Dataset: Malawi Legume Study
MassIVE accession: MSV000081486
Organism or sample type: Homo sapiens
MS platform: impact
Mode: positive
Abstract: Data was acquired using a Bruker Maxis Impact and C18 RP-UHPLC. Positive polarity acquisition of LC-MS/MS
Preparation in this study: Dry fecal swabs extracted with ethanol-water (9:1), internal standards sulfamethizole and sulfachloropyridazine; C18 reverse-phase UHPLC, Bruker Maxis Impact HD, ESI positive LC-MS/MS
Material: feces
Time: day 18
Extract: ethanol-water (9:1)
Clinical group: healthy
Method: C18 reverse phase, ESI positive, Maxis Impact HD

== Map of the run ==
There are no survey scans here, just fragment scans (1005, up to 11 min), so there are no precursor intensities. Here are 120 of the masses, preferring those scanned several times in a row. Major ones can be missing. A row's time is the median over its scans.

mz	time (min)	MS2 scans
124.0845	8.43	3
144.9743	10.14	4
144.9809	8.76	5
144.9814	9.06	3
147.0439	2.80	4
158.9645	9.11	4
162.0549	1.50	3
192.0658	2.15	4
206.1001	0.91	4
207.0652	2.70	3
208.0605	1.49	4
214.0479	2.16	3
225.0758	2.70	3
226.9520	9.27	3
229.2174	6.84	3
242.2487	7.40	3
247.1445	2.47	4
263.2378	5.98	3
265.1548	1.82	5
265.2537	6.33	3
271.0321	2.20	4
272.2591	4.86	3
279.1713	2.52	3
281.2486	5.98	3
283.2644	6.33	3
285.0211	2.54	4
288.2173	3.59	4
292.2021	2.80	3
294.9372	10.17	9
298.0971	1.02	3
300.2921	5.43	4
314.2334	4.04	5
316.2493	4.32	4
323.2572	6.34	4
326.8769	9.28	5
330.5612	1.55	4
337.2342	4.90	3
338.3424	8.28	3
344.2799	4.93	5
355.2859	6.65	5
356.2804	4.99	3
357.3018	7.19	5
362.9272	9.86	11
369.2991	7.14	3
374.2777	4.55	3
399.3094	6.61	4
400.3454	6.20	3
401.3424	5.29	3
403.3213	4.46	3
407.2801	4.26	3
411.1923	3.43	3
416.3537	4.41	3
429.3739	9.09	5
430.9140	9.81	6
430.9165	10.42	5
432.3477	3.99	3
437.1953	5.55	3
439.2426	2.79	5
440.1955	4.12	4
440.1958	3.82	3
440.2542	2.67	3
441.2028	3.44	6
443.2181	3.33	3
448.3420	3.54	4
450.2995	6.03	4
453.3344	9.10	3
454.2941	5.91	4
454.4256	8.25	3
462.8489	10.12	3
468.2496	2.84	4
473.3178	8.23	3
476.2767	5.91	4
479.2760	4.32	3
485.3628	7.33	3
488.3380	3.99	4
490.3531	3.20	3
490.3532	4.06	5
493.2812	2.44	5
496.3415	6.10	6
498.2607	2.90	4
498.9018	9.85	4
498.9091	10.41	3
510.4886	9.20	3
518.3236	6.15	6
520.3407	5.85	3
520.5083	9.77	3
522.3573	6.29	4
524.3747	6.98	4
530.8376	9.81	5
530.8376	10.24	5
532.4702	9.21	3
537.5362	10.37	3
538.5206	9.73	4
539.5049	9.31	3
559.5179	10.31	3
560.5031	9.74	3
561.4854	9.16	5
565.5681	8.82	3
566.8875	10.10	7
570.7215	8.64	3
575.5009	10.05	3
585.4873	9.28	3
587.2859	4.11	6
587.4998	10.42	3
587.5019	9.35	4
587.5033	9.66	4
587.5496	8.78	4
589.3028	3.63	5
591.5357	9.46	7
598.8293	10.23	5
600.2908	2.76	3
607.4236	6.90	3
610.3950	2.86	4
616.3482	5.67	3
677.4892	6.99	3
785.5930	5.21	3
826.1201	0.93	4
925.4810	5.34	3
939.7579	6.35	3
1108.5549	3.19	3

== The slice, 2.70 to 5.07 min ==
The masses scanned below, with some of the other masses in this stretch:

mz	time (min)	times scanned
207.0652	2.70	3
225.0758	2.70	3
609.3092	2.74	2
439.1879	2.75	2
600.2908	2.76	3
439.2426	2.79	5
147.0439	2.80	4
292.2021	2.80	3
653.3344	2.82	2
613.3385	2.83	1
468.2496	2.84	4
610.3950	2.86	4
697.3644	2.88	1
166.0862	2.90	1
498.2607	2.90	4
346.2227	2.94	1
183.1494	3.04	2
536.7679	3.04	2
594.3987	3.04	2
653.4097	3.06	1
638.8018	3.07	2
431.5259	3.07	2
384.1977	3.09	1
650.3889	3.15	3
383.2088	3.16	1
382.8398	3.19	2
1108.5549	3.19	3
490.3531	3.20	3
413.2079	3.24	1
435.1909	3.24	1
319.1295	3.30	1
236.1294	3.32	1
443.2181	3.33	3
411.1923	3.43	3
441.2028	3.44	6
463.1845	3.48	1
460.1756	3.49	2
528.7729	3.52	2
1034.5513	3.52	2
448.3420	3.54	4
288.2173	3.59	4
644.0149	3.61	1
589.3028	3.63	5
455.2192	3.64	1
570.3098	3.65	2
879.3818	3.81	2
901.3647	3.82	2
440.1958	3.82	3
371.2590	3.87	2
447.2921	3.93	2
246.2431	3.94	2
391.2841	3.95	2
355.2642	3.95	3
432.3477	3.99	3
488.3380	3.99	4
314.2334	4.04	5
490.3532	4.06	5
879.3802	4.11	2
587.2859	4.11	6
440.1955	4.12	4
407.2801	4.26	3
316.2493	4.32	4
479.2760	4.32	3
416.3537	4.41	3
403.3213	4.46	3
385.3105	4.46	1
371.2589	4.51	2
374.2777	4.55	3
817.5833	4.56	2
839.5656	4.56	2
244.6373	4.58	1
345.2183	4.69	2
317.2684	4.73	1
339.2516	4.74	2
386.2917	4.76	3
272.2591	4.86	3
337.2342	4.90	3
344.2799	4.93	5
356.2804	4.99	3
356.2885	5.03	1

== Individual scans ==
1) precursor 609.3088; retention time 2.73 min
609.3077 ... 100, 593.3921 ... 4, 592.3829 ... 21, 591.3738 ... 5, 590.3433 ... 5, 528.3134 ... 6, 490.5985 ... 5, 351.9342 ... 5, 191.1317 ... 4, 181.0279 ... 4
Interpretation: Formula: undetermined. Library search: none.

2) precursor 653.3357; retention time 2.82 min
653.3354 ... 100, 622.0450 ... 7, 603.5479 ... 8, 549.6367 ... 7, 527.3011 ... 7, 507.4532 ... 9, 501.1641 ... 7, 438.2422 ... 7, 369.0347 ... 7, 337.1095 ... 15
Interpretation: Tentative composition C28H54NaO15+. This ion alone may not settle the call.

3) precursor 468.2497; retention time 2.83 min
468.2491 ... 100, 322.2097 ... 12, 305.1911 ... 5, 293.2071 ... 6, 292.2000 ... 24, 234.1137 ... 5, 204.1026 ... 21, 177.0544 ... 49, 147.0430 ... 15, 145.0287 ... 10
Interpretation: [M+H]+ of C26H33N3O5; a weak lead is COc1cc(C=CC(=O)NCCCCN(CCCN)C(=O)C=Cc2ccc(O)cc2)ccc1O or something close to it. Likely class: Cinnamic acids and derivatives.
Possible structures for C26H33N3O5 [M+H]+ (probability): 0.11 COc1cc(C=CC(=O)NCCCCN(CCCN)C(=O)C=Cc2ccc(O)cc2)ccc1O; 0.11 COc1cc(C=CC(=O)NCCCCNCCCNC(=O)C=Cc2ccc(O)cc2)ccc1O; 0.10 COc1cc(C=CC(=O)N(CCCCN)CCCNC(=O)C=Cc2ccc(O)cc2)ccc1O; 0.05 COc1cc(C=CC(=O)NCCCNCCCCNC(=O)C=Cc2ccc(O)cc2)ccc1O; 0.63 other
Assigned peaks: m/z 468.2491 C26H34N3O5+ precursor; m/z 305.1911 C22H25O+; m/z 234.1137 C13H16NO3+; m/z 204.1026 C12H14NO2+; m/z 177.0544 C10H9O3+; m/z 145.0287 C9H5O2+

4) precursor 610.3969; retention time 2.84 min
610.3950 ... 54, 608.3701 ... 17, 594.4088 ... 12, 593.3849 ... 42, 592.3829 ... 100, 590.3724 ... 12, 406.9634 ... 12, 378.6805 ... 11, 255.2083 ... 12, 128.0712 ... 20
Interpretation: Tentative composition C33H56NO9+. Likely class: Steroids and steroid derivatives. A better scan would help confirm this.
Assigned peaks: m/z 610.3950 C33H56NO9+ precursor; m/z 592.3829 C33H54NO8+ (loss of H2O); m/z 128.0712 C6H10NO2+

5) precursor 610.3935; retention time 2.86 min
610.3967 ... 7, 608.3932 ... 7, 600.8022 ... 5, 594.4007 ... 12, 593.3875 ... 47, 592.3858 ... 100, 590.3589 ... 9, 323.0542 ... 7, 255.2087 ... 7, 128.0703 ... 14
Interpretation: Tentative composition C33H56NO9+. A better scan would help confirm this.
Assigned peaks: m/z 592.3858 C33H54NO8+ (loss of H2O); m/z 128.0703 C6H10NO2+

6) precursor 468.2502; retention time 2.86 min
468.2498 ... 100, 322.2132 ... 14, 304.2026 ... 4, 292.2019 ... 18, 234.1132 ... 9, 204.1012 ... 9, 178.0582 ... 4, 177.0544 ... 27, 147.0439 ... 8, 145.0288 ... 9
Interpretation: [M+H]+ of C26H33N3O5; a weak lead is COc1cc(C=CC(=O)NCCCCN(CCCN)C(=O)C=Cc2ccc(O)cc2)ccc1O or something close to it. Likely class: Cinnamic acids and derivatives.
Possible structures for C26H33N3O5 [M+H]+ (probability): 0.12 COc1cc(C=CC(=O)NCCCCN(CCCN)C(=O)C=Cc2ccc(O)cc2)ccc1O; 0.11 COc1cc(C=CC(=O)NCCCCNCCCNC(=O)C=Cc2ccc(O)cc2)ccc1O; 0.10 COc1cc(C=CC(=O)N(CCCCN)CCCNC(=O)C=Cc2ccc(O)cc2)ccc1O; 0.05 COc1cc(C=CC(=O)NCCCNCCCCNC(=O)C=Cc2ccc(O)cc2)ccc1O; 0.62 other
Assigned peaks: m/z 468.2498 C26H34N3O5+ precursor; m/z 322.2132 C17H28N3O3+; m/z 304.2026 C17H26N3O2+; m/z 292.2019 C16H26N3O2+; m/z 234.1132 C13H16NO3+; m/z 204.1012 C12H14NO2+; m/z 177.0544 C10H9O3+; m/z 147.0439 C9H7O2+; m/z 145.0288 C9H5O2+

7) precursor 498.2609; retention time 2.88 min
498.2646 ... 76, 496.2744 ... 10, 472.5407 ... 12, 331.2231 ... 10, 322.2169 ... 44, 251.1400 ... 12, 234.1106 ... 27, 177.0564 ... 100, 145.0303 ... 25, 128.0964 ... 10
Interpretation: [M+H]+ of C27H35N3O6; probably Di-feruloyl-spermidine, COc1cc(C=CC(=O)NCCCCNCCCNC(=O)C=Cc2ccc(O)c(OC)c2)ccc1O or a near isomer. Likely class: Cinnamic acids and derivatives.
Possible structures for C27H35N3O6 [M+H]+ (probability): 0.45 Di-feruloyl-spermidine, COc1cc(C=CC(=O)NCCCCNCCCNC(=O)C=Cc2ccc(O)c(OC)c2)ccc1O; 0.11 COc1cc(C=CC(=O)NCCCCN(CCCN)C(=O)C=Cc2ccc(O)c(OC)c2)ccc1O; 0.07 COc1cc(C=CC(=O)NCCCN(CCCCN)C(=O)C=Cc2ccc(O)c(OC)c2)ccc1O; 0.05 COc1cc(C=CC(=O)N(CCCCNCCCN)C(=O)C=Cc2ccc(O)c(OC)c2)ccc1O; 0.32 other
Assigned peaks: m/z 498.2646 C27H36N3O6+ precursor; m/z 322.2169 C22H28NO+; m/z 251.1400 C13H19N2O3+

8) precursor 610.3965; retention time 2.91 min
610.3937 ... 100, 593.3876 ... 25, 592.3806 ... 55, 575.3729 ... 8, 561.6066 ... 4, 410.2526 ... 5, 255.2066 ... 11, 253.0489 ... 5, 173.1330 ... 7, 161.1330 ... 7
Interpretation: Tentative composition C33H56NO9+. Likely class: Steroids and steroid derivatives. A better scan would help confirm this.
Assigned peaks: m/z 610.3937 C33H56NO9+ precursor; m/z 592.3806 C33H54NO8+ (loss of H2O); m/z 410.2526 C22H36NO6+; m/z 253.0489 C15H9O4+; m/z 173.1330 C13H17+; m/z 161.1330 C12H17+

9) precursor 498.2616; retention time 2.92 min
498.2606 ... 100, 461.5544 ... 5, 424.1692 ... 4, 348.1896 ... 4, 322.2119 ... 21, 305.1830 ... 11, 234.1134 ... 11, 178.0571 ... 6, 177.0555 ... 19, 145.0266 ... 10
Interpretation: [M+H]+ of C27H35N3O6; probably Di-feruloyl-spermidine, COc1cc(C=CC(=O)NCCCCNCCCNC(=O)C=Cc2ccc(O)c(OC)c2)ccc1O or a near isomer.
Possible structures for C27H35N3O6 [M+H]+ (probability): 0.45 Di-feruloyl-spermidine, COc1cc(C=CC(=O)NCCCCNCCCNC(=O)C=Cc2ccc(O)c(OC)c2)ccc1O; 0.07 COc1cc(C=CC(=O)N(CCCCNCCCN)C(=O)C=Cc2ccc(O)c(OC)c2)ccc1O; 0.07 COc1cc(C=CC(=O)NCCCCN(CCCN)C(=O)C=Cc2ccc(O)c(OC)c2)ccc1O; 0.04 COc1cc(C=CC(=O)NCCCN(CCCCN)C(=O)C=Cc2ccc(O)c(OC)c2)ccc1O; 0.37 other
Assigned peaks: m/z 498.2606 C27H36N3O6+ precursor; m/z 348.1896 C18H26N3O4+; m/z 322.2119 C17H28N3O3+; m/z 234.1134 C13H16NO3+; m/z 177.0555 C10H9O3+

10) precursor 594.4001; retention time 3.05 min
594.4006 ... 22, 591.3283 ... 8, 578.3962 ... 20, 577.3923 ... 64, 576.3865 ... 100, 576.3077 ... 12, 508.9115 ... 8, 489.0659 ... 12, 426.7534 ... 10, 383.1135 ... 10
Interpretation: Tentative composition C33H56NO8+.

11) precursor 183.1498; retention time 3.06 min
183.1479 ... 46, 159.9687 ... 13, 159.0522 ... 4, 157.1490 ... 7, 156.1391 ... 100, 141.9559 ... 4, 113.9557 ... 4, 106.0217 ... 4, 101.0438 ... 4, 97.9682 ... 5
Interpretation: Ion C10H19N2O+, likely [M+H]+ of C10H18N2O; structure open.
Assigned peaks: m/z 183.1479 C10H19N2O+ precursor; m/z 156.1391 C9H18NO+ (loss of HCN)

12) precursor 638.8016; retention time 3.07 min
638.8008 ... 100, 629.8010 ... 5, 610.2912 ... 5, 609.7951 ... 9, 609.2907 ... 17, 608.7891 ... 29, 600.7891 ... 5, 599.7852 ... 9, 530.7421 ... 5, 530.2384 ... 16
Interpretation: Precursor loses CH2O to 608.7891. Formula: undetermined. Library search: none.

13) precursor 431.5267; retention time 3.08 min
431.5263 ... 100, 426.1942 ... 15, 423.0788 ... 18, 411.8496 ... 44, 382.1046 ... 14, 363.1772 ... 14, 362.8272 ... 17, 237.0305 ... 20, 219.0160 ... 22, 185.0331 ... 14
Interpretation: Formula: undetermined. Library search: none.

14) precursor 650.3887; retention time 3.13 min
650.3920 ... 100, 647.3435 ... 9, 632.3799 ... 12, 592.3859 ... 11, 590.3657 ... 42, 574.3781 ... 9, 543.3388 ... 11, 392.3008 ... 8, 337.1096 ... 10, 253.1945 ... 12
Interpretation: Precursor loses H2O to 632.3799, C2H4O2 to 590.3657. Formula: undetermined. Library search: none.

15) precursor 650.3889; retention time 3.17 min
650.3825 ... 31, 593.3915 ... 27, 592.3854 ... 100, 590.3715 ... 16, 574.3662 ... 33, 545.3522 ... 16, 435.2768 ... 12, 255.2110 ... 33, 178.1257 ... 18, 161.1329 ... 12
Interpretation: Low-mass fragments fit 161.1329 C12H17+. Formula: undetermined. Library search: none.

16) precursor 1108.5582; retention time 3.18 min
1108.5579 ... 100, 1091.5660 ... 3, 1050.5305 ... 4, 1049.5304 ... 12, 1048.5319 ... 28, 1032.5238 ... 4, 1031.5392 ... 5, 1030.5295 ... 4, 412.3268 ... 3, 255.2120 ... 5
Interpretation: Tentative composition C52H86NO24+. A better scan would help confirm this.
Assigned peaks: m/z 1108.5579 C52H86NO24+ precursor; m/z 1048.5319 C50H82NO22+ (loss of C2H4O2); m/z 1032.5238 C46H82NO24+ (loss of C6H4); m/z 1031.5392 C51H83O21+ (loss of CH3NO3); m/z 1030.5295 C50H80NO21+ (loss of C2H6O3); m/z 255.2120 C19H27+

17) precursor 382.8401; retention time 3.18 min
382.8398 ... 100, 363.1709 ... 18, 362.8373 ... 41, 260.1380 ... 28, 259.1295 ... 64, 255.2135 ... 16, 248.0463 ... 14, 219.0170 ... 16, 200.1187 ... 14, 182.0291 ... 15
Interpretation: Formula: undetermined. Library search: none.

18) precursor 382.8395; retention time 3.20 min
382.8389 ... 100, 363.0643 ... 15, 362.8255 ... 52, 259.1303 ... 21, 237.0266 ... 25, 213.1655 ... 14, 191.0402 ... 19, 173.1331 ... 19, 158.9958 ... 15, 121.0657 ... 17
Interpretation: Low-mass fragments fit 173.1331 C13H17+, 121.0657 C8H9O+. Formula: undetermined. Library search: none.

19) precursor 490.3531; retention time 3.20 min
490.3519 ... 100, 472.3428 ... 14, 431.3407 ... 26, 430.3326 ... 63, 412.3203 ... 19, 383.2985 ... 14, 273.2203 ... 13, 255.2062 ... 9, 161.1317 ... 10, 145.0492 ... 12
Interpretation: Ion C29H48NO5+, likely [M+H]+ of C29H47NO5; structure open. Likely class: Steroids and steroid derivatives.
Possible structures for C29H47NO5 [M+H]+ (probability): 0.15 CC(=O)OC1CC(CO)CNC12OC1CC3C4CCC5CC(O)CCC5(C)C4CCC3(C)C1C2C (in silico); 0.03 CC(=O)OC1CCC2(C)C(CCC3C2CCC2(C)C3CC3OC4(NCC(CO)CC4O)C(C)C32)C1 (in silico); 0.82 other
Assigned peaks: m/z 490.3519 C29H48NO5+ precursor; m/z 472.3428 C29H46NO4+ (loss of H2O); m/z 430.3326 C27H44NO3+ (loss of C2H4O2); m/z 412.3203 C27H42NO2+ (loss of C2H6O3); m/z 273.2203 C19H29O+; m/z 161.1317 C12H17+; m/z 145.0492 C6H9O4+

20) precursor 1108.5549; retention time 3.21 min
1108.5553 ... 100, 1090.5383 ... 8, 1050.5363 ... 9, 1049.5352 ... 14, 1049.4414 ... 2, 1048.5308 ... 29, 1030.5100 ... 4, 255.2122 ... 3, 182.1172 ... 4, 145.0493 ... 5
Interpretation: Tentative composition C52H86NO24+. A better scan would help confirm this.
Assigned peaks: m/z 1108.5553 C52H86NO24+ precursor; m/z 1090.5383 C52H84NO23+ (loss of H2O); m/z 1048.5308 C50H82NO22+ (loss of C2H4O2); m/z 1030.5100 C46H80NO24+ (loss of C6H6); m/z 255.2122 C19H27+; m/z 182.1172 C10H16NO2+; m/z 145.0493 C6H9O4+

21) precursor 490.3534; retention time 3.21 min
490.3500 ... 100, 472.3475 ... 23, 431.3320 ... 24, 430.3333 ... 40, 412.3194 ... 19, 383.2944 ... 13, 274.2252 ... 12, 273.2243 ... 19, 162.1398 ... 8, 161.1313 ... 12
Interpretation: Tentative composition C29H48NO5+.

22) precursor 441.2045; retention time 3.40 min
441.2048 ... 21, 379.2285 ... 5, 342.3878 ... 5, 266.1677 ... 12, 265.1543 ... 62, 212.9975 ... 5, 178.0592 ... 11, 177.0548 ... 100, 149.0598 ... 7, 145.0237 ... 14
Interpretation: [M+H]+ of C24H28N2O6; probably Diferuloyl putrescine, COc1cc(C=CC(=O)NCCCCNC(=O)C=Cc2ccc(O)c(OC)c2)ccc1O or a near isomer. Likely class: Cinnamic acids and derivatives.
Possible structures for C24H28N2O6 [M+H]+ (probability): 0.45 Diferuloyl putrescine, COc1cc(C=CC(=O)NCCCCNC(=O)C=Cc2ccc(O)c(OC)c2)ccc1O; 0.08 COc1ccc(C=CC(=O)NCCCCNC(=O)C=Cc2ccc(OC)c(O)c2)cc1O; 0.47 other
Assigned peaks: m/z 441.2048 C24H29N2O6+ precursor; m/z 265.1543 C14H21N2O3+; m/z 177.0548 C10H9O3+; m/z 149.0598 C9H9O2+; m/z 145.0237 C4H5N2O4+

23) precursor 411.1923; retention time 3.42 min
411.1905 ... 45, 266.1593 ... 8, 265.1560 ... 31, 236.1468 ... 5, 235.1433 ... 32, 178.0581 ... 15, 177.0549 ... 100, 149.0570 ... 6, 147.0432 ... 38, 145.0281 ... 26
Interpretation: [M+H]+ of C23H26N2O5, probably COc1cc(C=CC(=O)NCCCCNC(=O)C=Cc2ccc(O)cc2)ccc1O. Likely class: Cinnamic acids and derivatives.
Possible structures for C23H26N2O5 [M+H]+ (probability): 0.71 COc1cc(C=CC(=O)NCCCCNC(=O)C=Cc2ccc(O)cc2)ccc1O; 0.04 Coumaroyl feruloylputrescine, COc1cc(C=CC(=O)N(CCCCN)C(=O)C=Cc2ccc(O)cc2)ccc1O; 0.25 other
Assigned peaks: m/z 411.1905 C23H27N2O5+ precursor; m/z 265.1560 C14H21N2O3+; m/z 235.1433 C13H19N2O2+; m/z 177.0549 C10H9O3+ feruloyl acylium; m/z 149.0570 C4H9N2O4+; m/z 147.0432 C9H7O2+ coumaroyl acylium; m/z 145.0281 C9H5O2+

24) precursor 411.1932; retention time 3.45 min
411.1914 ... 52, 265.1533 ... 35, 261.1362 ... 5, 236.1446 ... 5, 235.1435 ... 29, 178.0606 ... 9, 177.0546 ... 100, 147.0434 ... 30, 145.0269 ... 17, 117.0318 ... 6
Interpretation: [M+H]+ of C23H26N2O5; best candidate, uncertain: COc1cc(C=CC(=O)NCCCCNC(=O)C=Cc2ccc(O)cc2)ccc1O. Likely class: Cinnamic acids and derivatives.
Possible structures for C23H26N2O5 [M+H]+ (probability): 0.70 COc1cc(C=CC(=O)NCCCCNC(=O)C=Cc2ccc(O)cc2)ccc1O; 0.04 Coumaroyl feruloylputrescine, COc1cc(C=CC(=O)N(CCCCN)C(=O)C=Cc2ccc(O)cc2)ccc1O; 0.26 other
Assigned peaks: m/z 411.1914 C23H27N2O5+ precursor; m/z 265.1533 C14H21N2O3+; m/z 235.1435 C13H19N2O2+; m/z 177.0546 C10H9O3+; m/z 147.0434 C9H7O2+

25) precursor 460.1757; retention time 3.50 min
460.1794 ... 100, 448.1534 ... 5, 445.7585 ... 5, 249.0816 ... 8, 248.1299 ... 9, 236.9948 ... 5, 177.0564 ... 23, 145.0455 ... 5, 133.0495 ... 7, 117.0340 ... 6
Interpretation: Tentative composition C27H26NO6+. A better scan would help confirm this.

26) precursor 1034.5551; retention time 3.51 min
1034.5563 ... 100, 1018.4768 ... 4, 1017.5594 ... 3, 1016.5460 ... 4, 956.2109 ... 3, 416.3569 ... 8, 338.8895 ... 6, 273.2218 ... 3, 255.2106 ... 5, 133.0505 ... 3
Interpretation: Composition C50H84NO21+; not identified further.

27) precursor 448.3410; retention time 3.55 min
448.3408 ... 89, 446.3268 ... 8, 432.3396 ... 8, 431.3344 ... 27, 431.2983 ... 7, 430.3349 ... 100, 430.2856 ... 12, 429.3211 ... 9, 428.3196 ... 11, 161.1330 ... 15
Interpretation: Tentative composition C27H46NO4+. Likely class: Steroids and steroid derivatives.
Assigned peaks: m/z 448.3408 C27H46NO4+ precursor; m/z 430.3349 C27H44NO3+ (loss of H2O); m/z 161.1330 C12H17+

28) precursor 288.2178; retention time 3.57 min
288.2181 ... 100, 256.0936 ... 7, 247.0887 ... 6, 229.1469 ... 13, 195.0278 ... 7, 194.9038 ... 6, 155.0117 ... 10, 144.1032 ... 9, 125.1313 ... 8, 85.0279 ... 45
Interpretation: Composition C15H30NO4+; not identified further.

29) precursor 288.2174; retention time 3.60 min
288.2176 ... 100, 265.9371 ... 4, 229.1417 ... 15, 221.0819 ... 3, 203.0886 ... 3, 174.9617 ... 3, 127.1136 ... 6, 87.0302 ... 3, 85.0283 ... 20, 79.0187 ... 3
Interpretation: Composition C15H30NO4+; not identified further.

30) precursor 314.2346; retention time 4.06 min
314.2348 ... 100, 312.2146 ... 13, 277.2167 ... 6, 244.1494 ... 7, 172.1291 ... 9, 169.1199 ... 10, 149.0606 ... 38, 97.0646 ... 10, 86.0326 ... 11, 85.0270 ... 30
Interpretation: Composition C17H32NO4+; not identified further. A better scan would help confirm this.

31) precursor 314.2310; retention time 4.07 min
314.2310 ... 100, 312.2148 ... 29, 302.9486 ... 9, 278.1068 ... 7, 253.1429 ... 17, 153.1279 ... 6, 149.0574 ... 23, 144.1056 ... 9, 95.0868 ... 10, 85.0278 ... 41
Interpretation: Composition C17H32NO4+; not identified further. A better scan would help confirm this.

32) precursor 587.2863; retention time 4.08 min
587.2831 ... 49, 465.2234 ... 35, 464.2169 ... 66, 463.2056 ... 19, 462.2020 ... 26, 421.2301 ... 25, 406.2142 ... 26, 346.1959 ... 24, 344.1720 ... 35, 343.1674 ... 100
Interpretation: Tentative composition C33H39N4O6+.
Possible structures for C33H38N4O6 [M+H]+ (probability): 0.14 Phycourobilin, C=CC1=C(C)C(CC2=NC(=Cc3[nH]c(CC4NC(=O)C(C)=C4C=C)c(C)c3CCC(=O)O)C(CCC(=O)O)=C2C)NC1=O; 0.05 C=CC1=C(C)C(Cc2[nH]c(C=c3[nH]c(=CC4=NC(=O)C(C)C4=CC)c(C)c3CCC(=O)O)c(CCC(=O)O)c2C)NC1=O; 0.81 other
Assigned peaks: m/z 587.2831 C33H39N4O6+ precursor; m/z 464.2169 C26H30N3O5+; m/z 463.2056 C30H27N2O3+; m/z 462.2020 C26H28N3O5+; m/z 346.1959 C15H28N3O6+

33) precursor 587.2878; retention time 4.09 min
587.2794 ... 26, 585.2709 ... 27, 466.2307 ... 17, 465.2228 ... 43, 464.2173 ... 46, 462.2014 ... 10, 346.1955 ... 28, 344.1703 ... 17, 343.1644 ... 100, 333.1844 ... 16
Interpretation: Tentative composition C33H39N4O6+.
Possible structures for C33H38N4O6 [M+H]+ (probability): 0.14 Phycourobilin, C=CC1=C(C)C(CC2=NC(=Cc3[nH]c(CC4NC(=O)C(C)=C4C=C)c(C)c3CCC(=O)O)C(CCC(=O)O)=C2C)NC1=O; 0.12 C=CC1=C(C)C(Cc2[nH]c(C=c3[nH]c(=CC4=NC(=O)C(C)C4=CC)c(C)c3CCC(=O)O)c(CCC(=O)O)c2C)NC1=O; 0.04 C=CC1=C(C)C(=O)NC1Cc1[nH]c(C=c2[nH]c(=CC3=NC(=O)C(CC)=C3C)c(C)c2CCC(=O)O)c(CCC(=O)O)c1C; 0.70 other
Assigned peaks: m/z 466.2307 C26H32N3O5+; m/z 464.2173 C26H30N3O5+; m/z 462.2014 C26H28N3O5+; m/z 346.1955 C15H28N3O6+; m/z 343.1644 C19H23N2O4+; m/z 333.1844 C23H25O2+

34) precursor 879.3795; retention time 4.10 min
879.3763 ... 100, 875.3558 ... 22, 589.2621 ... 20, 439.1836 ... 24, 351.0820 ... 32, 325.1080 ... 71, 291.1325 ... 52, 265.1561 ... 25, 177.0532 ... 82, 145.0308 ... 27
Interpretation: Ion C48H55N4O12+, likely [M+H]+ of C48H54N4O12; structure open. A better scan would help confirm this.
Assigned peaks: m/z 879.3763 C48H55N4O12+ precursor; m/z 291.1325 C15H19N2O4+; m/z 265.1561 C14H21N2O3+

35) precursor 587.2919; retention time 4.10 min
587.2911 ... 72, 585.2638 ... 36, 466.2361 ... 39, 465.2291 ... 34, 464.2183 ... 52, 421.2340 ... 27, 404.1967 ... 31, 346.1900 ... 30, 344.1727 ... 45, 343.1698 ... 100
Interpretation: Tentative composition C33H39N4O6+. A better scan would help confirm this.
Possible structures for C33H38N4O6 [M+H]+ (probability): 0.25 C=CC1=C(C)C(Cc2[nH]c(C=c3[nH]c(=CC4=NC(=O)C(C)C4=CC)c(C)c3CCC(=O)O)c(CCC(=O)O)c2C)NC1=O; 0.75 other
Assigned peaks: m/z 587.2911 C33H39N4O6+ precursor; m/z 464.2183 C26H30N3O5+; m/z 421.2340 C22H33N2O6+; m/z 404.1967 C24H26N3O3+; m/z 346.1900 C22H24N3O+; m/z 343.1698 C24H23O2+

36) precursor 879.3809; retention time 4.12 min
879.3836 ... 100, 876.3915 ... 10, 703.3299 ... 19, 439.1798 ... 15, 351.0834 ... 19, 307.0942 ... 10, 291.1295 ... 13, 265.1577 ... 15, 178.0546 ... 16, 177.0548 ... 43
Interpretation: Ion C48H55N4O12+, likely [M+H]+ of C48H54N4O12; structure open. A better scan would help confirm this.
Assigned peaks: m/z 879.3836 C48H55N4O12+ precursor; m/z 291.1295 C10H19N4O6+; m/z 265.1577 C19H21O+; m/z 177.0548 C10H9O3+

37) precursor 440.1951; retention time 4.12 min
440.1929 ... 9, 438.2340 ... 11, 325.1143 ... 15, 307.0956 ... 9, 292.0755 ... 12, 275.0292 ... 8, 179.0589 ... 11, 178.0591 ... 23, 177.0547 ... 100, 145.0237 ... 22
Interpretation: Tentative composition C21H30NO9+. A better scan would help confirm this.
Assigned peaks: m/z 440.1929 C21H30NO9+ precursor; m/z 307.0956 C19H15O4+; m/z 177.0547 C10H9O3+

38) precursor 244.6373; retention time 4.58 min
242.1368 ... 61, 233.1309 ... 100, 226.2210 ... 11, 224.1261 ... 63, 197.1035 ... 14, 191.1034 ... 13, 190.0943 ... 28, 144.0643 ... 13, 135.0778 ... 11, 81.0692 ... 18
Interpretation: Formula: undetermined. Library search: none.

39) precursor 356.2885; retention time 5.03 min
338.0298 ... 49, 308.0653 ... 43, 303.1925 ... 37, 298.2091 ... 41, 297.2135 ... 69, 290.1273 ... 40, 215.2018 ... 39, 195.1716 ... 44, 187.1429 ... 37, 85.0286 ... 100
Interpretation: Precursor loses C3H9N to 297.2135. Low-mass fragments fit 85.0286 C4H5O2+. Formula: undetermined. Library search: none.

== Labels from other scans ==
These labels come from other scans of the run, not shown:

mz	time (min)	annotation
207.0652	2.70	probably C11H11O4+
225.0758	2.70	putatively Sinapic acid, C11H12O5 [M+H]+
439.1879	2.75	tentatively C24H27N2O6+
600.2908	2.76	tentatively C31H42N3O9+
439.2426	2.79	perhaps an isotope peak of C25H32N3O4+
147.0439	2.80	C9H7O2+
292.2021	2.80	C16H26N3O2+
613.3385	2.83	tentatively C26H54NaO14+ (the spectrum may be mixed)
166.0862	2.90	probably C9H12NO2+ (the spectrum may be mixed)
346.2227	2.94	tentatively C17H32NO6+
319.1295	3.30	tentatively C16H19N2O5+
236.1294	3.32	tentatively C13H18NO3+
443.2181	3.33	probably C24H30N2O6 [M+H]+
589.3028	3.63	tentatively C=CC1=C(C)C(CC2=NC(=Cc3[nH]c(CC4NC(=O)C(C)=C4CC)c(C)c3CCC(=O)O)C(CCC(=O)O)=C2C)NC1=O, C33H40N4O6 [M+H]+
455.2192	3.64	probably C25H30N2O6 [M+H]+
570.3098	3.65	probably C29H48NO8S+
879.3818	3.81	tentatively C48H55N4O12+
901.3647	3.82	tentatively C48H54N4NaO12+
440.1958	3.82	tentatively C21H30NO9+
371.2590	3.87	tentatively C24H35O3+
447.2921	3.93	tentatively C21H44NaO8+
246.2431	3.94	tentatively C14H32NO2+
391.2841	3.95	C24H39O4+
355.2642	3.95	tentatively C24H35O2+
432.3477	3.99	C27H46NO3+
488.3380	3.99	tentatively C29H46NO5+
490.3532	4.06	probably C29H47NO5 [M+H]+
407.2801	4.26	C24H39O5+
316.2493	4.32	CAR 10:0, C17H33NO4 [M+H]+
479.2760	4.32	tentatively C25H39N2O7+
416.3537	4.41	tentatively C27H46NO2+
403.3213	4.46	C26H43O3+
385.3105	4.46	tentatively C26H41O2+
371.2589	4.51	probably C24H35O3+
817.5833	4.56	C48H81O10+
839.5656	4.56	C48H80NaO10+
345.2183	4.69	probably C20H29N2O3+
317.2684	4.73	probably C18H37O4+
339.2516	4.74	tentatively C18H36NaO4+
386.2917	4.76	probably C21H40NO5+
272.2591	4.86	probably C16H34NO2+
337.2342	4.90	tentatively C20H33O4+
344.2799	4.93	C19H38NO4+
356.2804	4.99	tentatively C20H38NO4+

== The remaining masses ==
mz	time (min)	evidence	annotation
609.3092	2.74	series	likely a PEG-type polymer or detergent, one of a series 44.026 Da apart in neutral mass
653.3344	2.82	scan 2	tentatively C28H54NaO15+, in a PEG-type series, so probably a contaminant
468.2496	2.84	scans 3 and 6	tentatively COc1cc(C=CC(=O)NCCCCN(CCCN)C(=O)C=Cc2ccc(O)cc2)ccc1O or an isomer, C26H33N3O5 [M+H]+
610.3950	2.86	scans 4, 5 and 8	tentatively C33H56NO9+
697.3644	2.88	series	likely a PEG-type polymer or detergent, one of a series 44.026 Da apart in neutral mass
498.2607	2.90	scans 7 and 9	likely Di-feruloyl-spermidine or an isomer, C27H35N3O6 [M+H]+
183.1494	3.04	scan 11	probably C10H18N2O [M+H]+
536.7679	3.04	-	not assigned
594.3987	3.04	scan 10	tentatively C33H56NO8+
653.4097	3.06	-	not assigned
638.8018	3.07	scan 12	not assigned
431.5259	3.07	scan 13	not assigned
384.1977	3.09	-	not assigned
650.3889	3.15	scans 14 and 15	not assigned
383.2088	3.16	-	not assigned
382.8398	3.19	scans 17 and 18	not assigned
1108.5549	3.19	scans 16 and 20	tentatively C52H86NO24+
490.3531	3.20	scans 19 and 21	probably C29H47NO5 [M+H]+
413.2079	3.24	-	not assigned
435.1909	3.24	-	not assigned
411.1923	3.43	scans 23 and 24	likely COc1cc(C=CC(=O)NCCCCNC(=O)C=Cc2ccc(O)cc2)ccc1O, C23H26N2O5 [M+H]+
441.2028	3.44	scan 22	likely Diferuloyl putrescine or an isomer, C24H28N2O6 [M+H]+
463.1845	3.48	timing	probably [M+Na]+ of the molecule that gives 441.2028 (likely Diferuloyl putrescine or an isomer)
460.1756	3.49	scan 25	tentatively C27H26NO6+
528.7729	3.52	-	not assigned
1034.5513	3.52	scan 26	probably C50H84NO21+
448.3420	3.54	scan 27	tentatively C27H46NO4+
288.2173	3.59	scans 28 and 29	probably C15H30NO4+
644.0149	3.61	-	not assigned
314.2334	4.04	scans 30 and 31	probably C17H32NO4+
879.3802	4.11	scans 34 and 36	probably C48H54N4O12 [M+H]+
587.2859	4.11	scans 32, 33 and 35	tentatively C33H39N4O6+
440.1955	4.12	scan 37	tentatively C21H30NO9+
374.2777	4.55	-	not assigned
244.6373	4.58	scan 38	not assigned
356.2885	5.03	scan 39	not assigned

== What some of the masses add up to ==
- At 3.44 min, 2 masses probably come from one molecule, likely Diferuloyl putrescine or an isomer (C24H28N2O6): 441.2028 [M+H]+ and 463.1845 [M+Na]+.